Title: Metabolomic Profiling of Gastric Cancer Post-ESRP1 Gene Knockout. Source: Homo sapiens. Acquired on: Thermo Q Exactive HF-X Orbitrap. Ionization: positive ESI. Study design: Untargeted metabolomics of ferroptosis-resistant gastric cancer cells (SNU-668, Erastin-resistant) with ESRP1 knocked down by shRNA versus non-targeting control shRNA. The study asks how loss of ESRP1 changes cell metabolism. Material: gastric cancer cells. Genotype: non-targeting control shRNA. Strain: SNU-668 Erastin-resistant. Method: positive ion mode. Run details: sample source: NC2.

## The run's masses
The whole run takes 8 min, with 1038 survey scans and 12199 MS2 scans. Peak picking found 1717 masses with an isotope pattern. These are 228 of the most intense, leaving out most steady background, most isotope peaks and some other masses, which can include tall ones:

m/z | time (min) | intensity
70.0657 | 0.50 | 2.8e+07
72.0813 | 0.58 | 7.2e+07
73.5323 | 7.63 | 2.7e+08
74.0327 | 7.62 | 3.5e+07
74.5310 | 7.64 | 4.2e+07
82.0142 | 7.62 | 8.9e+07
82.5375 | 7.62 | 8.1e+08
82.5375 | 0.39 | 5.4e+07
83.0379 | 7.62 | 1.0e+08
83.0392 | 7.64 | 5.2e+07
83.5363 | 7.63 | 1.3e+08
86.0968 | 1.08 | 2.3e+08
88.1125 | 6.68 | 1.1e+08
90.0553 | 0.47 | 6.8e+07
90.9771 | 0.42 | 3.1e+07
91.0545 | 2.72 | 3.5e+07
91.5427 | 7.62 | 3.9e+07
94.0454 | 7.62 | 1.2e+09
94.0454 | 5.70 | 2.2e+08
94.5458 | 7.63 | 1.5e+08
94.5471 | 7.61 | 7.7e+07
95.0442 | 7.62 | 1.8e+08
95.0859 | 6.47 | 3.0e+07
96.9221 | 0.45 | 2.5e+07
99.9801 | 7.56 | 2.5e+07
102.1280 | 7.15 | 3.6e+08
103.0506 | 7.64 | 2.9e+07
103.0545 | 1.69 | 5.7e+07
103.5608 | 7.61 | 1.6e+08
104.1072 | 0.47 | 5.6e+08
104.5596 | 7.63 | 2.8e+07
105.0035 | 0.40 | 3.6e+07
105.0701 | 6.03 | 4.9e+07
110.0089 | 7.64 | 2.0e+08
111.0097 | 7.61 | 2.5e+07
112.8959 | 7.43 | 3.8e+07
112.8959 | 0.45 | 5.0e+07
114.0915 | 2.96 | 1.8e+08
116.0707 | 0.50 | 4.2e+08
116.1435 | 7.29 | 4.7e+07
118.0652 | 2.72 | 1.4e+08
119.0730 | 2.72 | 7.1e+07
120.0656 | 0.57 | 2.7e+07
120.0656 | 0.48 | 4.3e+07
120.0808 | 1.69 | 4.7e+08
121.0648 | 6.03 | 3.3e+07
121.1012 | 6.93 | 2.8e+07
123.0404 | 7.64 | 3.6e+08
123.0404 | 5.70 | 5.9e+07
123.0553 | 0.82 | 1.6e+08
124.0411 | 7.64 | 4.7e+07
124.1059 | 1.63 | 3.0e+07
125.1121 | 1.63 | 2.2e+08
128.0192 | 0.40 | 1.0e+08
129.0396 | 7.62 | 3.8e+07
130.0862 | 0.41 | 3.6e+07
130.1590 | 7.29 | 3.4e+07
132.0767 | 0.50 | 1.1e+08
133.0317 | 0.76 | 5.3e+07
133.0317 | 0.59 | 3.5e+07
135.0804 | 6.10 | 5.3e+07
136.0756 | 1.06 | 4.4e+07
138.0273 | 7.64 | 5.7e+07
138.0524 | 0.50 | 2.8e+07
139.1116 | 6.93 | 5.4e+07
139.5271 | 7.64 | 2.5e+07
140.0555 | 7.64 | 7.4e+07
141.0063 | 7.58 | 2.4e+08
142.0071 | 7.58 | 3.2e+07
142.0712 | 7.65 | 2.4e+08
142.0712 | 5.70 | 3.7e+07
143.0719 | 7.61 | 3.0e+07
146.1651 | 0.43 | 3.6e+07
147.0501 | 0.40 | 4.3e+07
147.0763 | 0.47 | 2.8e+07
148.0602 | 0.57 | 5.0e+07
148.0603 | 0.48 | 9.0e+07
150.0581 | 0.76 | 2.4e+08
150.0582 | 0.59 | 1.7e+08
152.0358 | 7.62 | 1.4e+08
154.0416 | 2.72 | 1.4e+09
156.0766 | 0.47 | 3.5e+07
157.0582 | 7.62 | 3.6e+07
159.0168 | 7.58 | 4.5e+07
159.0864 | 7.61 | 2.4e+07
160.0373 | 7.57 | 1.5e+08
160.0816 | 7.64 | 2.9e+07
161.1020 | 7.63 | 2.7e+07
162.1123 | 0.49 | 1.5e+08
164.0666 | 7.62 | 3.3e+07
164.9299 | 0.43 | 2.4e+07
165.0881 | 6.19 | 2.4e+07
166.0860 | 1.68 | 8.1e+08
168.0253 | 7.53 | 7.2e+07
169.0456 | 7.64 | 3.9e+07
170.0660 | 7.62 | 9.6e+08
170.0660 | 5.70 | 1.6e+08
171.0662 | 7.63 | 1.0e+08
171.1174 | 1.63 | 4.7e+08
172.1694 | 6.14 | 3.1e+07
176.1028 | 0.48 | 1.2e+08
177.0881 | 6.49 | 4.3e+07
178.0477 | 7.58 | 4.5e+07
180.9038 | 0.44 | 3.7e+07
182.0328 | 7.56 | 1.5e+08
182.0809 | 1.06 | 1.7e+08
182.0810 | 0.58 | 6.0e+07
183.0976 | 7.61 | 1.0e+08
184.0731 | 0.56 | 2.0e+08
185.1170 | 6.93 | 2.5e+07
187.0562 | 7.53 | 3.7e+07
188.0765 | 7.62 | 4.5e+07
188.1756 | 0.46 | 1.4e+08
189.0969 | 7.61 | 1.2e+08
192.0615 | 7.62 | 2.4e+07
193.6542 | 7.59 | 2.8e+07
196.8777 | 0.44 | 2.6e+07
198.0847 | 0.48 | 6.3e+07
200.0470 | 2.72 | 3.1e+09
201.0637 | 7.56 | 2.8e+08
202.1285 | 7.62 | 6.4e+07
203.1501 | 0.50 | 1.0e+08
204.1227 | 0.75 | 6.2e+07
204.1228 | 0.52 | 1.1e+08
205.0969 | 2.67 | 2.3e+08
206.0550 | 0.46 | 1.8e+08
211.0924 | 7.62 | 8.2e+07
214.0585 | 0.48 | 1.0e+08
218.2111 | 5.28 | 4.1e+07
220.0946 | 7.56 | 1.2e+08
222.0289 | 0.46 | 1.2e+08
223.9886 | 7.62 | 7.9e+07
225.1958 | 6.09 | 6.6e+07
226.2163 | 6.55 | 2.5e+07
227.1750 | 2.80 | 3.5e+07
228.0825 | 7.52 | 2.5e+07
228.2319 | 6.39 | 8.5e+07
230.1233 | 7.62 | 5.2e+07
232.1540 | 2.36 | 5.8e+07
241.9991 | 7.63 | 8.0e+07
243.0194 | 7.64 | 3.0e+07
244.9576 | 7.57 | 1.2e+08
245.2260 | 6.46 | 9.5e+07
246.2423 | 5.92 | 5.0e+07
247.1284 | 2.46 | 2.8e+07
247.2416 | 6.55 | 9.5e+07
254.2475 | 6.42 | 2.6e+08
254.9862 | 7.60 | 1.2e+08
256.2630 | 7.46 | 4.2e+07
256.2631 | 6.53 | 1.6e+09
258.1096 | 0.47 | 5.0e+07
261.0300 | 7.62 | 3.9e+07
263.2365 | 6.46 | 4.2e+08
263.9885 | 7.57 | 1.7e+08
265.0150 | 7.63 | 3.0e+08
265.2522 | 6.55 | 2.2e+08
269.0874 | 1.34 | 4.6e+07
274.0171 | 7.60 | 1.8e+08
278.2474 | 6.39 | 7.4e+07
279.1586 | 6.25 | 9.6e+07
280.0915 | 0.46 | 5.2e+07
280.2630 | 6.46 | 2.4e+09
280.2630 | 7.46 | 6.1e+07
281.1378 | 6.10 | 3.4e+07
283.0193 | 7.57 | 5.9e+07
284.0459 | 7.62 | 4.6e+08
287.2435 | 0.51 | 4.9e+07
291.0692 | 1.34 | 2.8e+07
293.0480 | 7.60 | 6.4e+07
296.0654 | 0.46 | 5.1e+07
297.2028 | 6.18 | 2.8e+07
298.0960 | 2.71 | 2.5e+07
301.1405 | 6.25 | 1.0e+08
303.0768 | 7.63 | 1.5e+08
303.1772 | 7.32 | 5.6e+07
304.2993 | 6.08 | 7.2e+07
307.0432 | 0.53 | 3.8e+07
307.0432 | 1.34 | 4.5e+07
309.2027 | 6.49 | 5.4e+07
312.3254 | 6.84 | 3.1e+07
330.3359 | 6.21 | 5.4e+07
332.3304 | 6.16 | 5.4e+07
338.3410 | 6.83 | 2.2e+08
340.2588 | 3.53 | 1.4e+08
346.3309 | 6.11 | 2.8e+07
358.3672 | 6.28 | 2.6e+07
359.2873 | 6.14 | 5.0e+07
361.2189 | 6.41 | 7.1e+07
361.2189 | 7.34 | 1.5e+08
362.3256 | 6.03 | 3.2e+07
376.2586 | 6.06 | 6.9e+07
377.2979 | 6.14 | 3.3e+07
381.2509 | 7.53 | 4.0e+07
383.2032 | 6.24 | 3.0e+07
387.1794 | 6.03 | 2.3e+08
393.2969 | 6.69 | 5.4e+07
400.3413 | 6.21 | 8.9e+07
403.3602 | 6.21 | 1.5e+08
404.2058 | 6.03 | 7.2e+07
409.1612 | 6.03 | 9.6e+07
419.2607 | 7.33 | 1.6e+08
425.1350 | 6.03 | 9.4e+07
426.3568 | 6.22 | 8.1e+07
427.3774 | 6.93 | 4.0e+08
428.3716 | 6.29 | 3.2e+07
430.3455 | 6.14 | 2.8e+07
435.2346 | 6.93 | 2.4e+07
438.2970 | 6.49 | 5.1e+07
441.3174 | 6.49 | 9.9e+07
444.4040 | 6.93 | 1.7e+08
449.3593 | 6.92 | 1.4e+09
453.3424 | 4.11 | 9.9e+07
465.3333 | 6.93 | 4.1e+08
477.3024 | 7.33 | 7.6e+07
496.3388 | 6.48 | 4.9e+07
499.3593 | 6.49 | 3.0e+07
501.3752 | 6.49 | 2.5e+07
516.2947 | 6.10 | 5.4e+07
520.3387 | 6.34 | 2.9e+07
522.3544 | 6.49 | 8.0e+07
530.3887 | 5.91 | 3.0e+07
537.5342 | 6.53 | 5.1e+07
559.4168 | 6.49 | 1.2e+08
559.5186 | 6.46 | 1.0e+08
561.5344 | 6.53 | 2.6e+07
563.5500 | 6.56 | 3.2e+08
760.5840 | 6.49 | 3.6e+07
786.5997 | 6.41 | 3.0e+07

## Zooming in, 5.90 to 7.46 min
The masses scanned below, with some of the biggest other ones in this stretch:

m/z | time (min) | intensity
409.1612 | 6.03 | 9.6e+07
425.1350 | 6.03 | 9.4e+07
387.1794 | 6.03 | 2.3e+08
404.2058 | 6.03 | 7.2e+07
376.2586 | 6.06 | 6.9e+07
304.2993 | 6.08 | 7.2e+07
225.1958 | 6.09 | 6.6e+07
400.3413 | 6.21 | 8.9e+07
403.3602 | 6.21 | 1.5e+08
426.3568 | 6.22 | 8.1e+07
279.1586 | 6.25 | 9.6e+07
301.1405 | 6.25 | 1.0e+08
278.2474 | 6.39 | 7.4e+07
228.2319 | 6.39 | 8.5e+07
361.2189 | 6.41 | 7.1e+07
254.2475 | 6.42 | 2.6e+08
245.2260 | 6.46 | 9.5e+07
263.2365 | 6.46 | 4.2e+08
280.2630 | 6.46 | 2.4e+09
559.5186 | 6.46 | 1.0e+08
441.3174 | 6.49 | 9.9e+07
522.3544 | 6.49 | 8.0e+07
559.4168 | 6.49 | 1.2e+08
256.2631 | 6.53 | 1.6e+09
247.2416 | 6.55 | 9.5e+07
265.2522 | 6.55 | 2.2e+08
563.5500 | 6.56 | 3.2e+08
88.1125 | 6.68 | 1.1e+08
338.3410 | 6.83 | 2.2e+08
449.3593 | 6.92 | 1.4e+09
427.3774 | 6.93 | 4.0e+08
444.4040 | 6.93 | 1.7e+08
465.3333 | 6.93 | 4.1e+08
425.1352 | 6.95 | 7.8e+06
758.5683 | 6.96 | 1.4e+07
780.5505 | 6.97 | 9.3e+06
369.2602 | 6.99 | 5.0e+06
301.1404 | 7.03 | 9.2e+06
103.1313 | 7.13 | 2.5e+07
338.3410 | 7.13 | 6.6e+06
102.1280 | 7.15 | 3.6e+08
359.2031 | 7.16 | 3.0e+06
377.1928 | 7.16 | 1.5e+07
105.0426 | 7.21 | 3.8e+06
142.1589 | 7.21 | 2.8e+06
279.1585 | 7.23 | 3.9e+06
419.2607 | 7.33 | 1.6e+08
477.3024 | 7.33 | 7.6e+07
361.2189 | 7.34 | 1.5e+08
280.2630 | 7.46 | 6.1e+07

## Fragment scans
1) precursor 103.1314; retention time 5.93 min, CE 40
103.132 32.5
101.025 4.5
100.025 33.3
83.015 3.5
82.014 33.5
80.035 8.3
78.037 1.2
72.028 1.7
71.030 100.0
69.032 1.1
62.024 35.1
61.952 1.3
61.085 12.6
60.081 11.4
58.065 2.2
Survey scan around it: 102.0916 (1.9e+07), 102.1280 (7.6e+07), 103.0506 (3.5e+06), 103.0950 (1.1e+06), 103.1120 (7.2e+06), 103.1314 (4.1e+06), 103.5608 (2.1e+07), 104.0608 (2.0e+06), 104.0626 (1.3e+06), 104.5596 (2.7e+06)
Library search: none. Formula: undetermined. The spectrum may be mixed.

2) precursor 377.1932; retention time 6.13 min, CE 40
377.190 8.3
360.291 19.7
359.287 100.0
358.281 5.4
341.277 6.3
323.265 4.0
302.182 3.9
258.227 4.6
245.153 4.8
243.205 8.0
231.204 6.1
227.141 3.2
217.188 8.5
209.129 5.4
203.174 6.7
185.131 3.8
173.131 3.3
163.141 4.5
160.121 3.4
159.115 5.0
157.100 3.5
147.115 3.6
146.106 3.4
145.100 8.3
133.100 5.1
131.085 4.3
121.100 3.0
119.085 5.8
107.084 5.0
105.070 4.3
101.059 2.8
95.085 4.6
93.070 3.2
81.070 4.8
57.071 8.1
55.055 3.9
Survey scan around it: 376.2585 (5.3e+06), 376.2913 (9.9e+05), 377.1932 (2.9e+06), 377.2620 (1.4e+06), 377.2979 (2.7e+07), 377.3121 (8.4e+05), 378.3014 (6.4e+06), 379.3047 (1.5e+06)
The ion is C16H34KO7+. Another ion of the same compound would help confirm this. Some main peaks are unassigned, so the spectrum may be mixed. The spectrum may be mixed.

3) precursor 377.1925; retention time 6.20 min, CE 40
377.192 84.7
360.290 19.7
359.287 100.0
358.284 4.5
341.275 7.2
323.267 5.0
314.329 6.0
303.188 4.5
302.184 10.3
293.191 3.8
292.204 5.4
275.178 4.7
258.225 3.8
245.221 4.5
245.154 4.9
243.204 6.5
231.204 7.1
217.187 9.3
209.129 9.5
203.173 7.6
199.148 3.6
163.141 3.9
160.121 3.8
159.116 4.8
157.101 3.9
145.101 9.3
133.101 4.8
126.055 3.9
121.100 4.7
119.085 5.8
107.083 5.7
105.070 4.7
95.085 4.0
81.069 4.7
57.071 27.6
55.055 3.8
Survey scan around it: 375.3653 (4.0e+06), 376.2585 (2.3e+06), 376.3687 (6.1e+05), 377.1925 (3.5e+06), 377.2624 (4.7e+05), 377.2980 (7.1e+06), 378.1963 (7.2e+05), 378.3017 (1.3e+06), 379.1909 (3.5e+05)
The ion is C16H34KO7+. Another ion of the same compound would help confirm this. The spectrum may be mixed.

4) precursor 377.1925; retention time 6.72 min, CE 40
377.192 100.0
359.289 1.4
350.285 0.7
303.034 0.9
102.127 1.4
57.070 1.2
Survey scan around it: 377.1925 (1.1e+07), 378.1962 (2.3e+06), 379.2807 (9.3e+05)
Tentative composition C16H34KO7+. Another ion of the same compound would help confirm this.

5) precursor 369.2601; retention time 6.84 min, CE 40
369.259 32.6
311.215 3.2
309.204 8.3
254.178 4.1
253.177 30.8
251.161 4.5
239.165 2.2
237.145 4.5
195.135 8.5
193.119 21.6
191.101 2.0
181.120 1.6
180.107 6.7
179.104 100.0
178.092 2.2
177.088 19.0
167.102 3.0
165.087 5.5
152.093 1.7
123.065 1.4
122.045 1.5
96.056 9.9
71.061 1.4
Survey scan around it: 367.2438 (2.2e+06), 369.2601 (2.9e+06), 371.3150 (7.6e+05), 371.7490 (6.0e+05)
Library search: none. Candidate ion formulas, none certain: C17H33N6O3+ 0.19. By mass alone: 96.056 C4H6N3+.

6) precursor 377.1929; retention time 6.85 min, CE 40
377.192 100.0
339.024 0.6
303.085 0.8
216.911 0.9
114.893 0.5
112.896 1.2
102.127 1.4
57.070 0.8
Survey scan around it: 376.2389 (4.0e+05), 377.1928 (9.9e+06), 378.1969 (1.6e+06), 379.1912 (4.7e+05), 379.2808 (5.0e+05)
The ion is C16H34KO7+. Another ion of the same compound would help confirm this.

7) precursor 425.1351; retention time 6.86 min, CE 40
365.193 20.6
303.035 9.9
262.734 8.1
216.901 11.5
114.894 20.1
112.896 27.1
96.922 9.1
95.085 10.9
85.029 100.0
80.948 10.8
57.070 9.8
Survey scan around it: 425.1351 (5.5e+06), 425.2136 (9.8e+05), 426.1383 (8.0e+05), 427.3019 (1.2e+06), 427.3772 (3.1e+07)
Ion C22H26KO6+, likely [M+K]+ of C22H26O6; structure open. Another ion of the same compound would help confirm this. (p = 0.73)

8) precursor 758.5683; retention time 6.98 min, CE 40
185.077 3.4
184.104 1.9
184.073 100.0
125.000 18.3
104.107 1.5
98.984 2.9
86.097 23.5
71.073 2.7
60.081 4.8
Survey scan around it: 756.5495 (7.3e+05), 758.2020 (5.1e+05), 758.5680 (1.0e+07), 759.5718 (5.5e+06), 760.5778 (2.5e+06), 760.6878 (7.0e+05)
Level 3: PC 34:2 | C42H80NO8P | [M+H]+.

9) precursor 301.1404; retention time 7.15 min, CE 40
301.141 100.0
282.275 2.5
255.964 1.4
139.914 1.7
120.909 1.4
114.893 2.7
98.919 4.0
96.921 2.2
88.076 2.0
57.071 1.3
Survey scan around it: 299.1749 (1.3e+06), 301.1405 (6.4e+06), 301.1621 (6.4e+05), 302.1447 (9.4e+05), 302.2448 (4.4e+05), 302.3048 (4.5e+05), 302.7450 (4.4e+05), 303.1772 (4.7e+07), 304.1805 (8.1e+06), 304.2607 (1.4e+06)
The ion is C16H22NaO4+. Another ion of the same compound would help confirm this.

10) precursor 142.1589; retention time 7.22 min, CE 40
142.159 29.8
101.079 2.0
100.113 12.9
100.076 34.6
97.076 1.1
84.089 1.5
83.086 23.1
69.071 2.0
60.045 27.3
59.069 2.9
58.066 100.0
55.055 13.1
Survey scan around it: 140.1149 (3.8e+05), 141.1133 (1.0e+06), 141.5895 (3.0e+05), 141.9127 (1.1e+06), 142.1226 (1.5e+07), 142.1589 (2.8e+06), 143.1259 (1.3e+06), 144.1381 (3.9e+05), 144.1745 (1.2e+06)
The ion is C9H20N+. (p = 0.99)

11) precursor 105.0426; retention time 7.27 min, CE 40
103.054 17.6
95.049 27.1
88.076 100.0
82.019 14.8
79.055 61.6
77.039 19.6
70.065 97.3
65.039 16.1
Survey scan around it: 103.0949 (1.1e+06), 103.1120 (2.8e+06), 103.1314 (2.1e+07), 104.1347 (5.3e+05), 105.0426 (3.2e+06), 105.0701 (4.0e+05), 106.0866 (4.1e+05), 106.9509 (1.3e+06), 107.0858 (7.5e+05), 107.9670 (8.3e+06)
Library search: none. Formula: undetermined.

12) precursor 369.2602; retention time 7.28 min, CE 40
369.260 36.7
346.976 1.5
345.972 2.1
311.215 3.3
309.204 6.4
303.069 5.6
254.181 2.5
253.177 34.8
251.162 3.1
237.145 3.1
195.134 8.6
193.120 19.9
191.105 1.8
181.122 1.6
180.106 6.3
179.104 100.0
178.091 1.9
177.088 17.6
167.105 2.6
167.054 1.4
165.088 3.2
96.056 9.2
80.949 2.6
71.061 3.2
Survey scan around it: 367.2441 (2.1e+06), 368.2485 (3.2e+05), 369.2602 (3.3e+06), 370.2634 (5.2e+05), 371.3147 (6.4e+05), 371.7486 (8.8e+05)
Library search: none. Candidate ion formulas, none certain: C17H33N6O3+ 0.11. By mass alone: 96.056 C4H6N3+.

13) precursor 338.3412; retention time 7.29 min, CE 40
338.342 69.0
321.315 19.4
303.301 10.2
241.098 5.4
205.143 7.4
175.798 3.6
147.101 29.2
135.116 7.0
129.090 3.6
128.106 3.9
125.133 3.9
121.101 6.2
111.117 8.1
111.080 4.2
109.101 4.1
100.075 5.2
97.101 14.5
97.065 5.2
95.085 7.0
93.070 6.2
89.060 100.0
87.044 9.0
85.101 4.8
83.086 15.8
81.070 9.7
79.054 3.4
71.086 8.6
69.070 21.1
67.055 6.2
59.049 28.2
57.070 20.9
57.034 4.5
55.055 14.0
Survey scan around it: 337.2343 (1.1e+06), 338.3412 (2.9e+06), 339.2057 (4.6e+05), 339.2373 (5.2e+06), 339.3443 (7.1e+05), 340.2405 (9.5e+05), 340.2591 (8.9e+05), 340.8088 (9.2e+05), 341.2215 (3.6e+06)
The ion is C22H44NO+.

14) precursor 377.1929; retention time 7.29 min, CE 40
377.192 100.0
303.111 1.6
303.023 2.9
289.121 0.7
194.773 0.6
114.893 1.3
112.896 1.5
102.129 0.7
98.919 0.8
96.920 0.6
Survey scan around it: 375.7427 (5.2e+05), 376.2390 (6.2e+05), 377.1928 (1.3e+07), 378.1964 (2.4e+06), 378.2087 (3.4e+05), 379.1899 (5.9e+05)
The ion is C16H34KO7+. Another ion of the same compound would help confirm this.

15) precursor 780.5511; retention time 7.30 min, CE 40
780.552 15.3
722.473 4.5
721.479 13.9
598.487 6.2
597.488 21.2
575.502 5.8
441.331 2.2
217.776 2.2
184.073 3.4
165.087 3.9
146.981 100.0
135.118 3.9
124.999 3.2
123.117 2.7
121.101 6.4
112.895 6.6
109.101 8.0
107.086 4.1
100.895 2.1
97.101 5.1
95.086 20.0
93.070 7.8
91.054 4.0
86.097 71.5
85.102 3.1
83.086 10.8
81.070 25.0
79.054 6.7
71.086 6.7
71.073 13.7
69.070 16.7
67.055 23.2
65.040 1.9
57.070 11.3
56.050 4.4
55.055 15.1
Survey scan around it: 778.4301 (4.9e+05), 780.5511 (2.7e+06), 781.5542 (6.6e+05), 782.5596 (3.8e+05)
This mass peaks at the same time as that of scan 8, and the two masses fit one molecule, C42H80NO8P, as [M+H]+ there and [M+Na]+ here. So this ion is probably C42H80NNaO8P+.

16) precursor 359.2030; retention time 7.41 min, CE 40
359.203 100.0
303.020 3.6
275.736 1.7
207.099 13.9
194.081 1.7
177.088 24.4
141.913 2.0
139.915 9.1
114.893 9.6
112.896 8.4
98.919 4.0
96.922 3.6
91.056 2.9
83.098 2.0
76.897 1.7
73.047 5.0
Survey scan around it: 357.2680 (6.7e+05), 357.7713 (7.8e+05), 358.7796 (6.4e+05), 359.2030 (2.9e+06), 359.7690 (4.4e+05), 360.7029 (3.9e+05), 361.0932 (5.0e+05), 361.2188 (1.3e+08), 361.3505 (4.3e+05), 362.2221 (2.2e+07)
Tentative composition C14H27N6O5+.

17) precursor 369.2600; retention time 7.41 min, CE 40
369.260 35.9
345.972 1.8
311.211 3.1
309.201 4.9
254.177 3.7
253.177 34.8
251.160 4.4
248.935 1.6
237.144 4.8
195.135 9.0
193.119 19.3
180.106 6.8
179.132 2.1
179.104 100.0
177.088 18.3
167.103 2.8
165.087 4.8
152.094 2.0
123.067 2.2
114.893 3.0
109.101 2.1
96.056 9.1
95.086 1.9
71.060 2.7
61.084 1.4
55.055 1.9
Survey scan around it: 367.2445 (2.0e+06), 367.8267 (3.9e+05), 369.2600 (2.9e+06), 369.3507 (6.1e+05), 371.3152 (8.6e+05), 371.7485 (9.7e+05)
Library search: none. Candidate ion formulas, none certain: C17H33N6O3+ 0.24. By mass alone: 96.056 C4H6N3+.

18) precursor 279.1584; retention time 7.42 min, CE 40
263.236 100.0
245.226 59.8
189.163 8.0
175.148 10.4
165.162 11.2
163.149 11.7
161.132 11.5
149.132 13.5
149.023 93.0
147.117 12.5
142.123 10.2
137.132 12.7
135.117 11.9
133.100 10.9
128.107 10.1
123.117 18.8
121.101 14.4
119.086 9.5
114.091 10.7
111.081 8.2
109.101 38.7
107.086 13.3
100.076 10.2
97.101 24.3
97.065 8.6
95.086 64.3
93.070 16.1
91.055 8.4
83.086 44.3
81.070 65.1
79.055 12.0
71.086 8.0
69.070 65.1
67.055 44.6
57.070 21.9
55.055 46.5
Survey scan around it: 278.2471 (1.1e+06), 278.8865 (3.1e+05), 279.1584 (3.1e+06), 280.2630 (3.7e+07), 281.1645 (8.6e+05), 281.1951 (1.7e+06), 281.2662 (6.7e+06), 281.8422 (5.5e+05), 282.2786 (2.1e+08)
Ion C16H23O4+, likely [M+H]+ of C16H22O4; structure open. (p = 0.98) Likely class: Benzene and substituted derivatives.

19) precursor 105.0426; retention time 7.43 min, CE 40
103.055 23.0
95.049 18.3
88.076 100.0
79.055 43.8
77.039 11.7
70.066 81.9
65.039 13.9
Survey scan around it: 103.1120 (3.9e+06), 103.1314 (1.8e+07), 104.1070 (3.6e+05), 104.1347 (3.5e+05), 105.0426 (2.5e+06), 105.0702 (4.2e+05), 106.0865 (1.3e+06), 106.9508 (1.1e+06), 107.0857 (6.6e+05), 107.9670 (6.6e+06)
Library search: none. Formula: undetermined.

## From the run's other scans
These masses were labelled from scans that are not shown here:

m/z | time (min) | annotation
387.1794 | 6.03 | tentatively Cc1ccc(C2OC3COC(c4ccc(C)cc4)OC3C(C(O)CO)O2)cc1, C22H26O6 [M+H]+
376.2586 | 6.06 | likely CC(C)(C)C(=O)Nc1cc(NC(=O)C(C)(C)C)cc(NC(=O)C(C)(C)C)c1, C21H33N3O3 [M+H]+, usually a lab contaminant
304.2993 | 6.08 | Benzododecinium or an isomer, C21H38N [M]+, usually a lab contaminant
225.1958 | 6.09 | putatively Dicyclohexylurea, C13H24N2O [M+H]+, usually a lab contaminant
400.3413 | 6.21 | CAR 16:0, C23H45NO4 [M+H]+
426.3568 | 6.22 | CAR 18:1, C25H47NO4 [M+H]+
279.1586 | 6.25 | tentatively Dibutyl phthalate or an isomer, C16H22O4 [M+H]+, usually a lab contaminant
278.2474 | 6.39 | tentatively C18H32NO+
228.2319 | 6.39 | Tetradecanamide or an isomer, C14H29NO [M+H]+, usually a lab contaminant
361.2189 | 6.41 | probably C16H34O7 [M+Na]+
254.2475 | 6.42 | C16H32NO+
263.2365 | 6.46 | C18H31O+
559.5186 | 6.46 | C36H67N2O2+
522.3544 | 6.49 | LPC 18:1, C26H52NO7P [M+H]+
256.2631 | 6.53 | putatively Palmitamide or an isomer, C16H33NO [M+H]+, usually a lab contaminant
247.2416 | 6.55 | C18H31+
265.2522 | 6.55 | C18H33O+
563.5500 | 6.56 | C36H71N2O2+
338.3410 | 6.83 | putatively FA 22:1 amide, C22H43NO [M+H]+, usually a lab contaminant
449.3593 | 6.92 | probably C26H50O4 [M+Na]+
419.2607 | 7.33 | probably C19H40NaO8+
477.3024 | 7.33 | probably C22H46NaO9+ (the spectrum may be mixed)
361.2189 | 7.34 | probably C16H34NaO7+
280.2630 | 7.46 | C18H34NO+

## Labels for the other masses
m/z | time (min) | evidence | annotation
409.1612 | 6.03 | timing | probably [M+Na]+ of the molecule that gives 387.1794 (C22H26O6)
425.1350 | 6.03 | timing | probably [M+K]+ of the molecule that gives 387.1794 (C22H26O6)
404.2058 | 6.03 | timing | probably [M+NH4]+ of the molecule that gives 387.1794 (C22H26O6)
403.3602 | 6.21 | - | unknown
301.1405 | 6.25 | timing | probably [M+Na]+ of the molecule that gives 279.1586 (tentatively Dibutyl phthalate or an isomer), usually a lab contaminant
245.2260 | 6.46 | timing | probably [M+H-H2O]+ of the molecule that gives 263.2365 (C18H30O)
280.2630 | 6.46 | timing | probably [M+NH4]+ of the molecule that gives 263.2365 (C18H30O)
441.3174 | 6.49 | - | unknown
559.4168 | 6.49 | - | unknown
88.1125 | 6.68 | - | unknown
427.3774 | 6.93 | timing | probably [M+H]+ of the molecule that gives 449.3593 (C26H50O4)
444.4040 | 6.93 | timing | probably [M+NH4]+ of the molecule that gives 449.3593 (C26H50O4)
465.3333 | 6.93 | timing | probably [M+K]+ of the molecule that gives 449.3593 (C26H50O4)
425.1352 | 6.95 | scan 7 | probably C22H26O6 [M+K]+
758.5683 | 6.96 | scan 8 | PC 34:2, C42H80NO8P [M+H]+
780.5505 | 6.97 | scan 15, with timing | probably [M+Na]+ of the molecule that gives 758.5683 (PC 34:2)
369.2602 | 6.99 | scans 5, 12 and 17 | unknown
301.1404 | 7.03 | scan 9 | probably C16H22NaO4+
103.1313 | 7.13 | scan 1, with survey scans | probably an isotope peak of 102.1280
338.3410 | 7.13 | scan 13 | probably C22H44NO+
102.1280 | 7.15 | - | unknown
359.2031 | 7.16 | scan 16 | tentatively C14H27N6O5+
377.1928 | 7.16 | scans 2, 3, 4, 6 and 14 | probably C16H34KO7+ (the spectrum may be mixed)
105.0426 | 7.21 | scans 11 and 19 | unknown
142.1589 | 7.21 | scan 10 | C9H20N+
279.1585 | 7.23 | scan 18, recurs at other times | probably C16H22O4 [M+H]+ (perhaps background, or a peak's tail)

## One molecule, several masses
- At 6.03 min, 4 masses probably come from one molecule, tentatively Cc1ccc(C2OC3COC(c4ccc(C)cc4)OC3C(C(O)CO)O2)cc1 (C22H26O6): 387.1794 [M+H]+, 409.1612 [M+Na]+, 404.2058 [M+NH4]+ and 425.1350 [M+K]+.
- At 6.25 min, 2 masses probably come from one molecule, tentatively Dibutyl phthalate or an isomer (C16H22O4), usually a lab contaminant: 279.1586 [M+H]+ and 301.1405 [M+Na]+.
- At 6.46 min, 3 masses probably come from one molecule, C18H30O: 263.2365 [M+H]+, 280.2630 [M+NH4]+ and 245.2260 [M+H-H2O]+.
- At 6.92 min, 4 masses probably come from one molecule, C26H50O4: 449.3593 [M+Na]+, 427.3774 [M+H]+, 444.4040 [M+NH4]+ and 465.3333 [M+K]+.
- At 6.96 min, 2 masses probably come from one molecule, PC 34:2 (C42H80NO8P): 758.5683 [M+H]+ and 780.5505 [M+Na]+.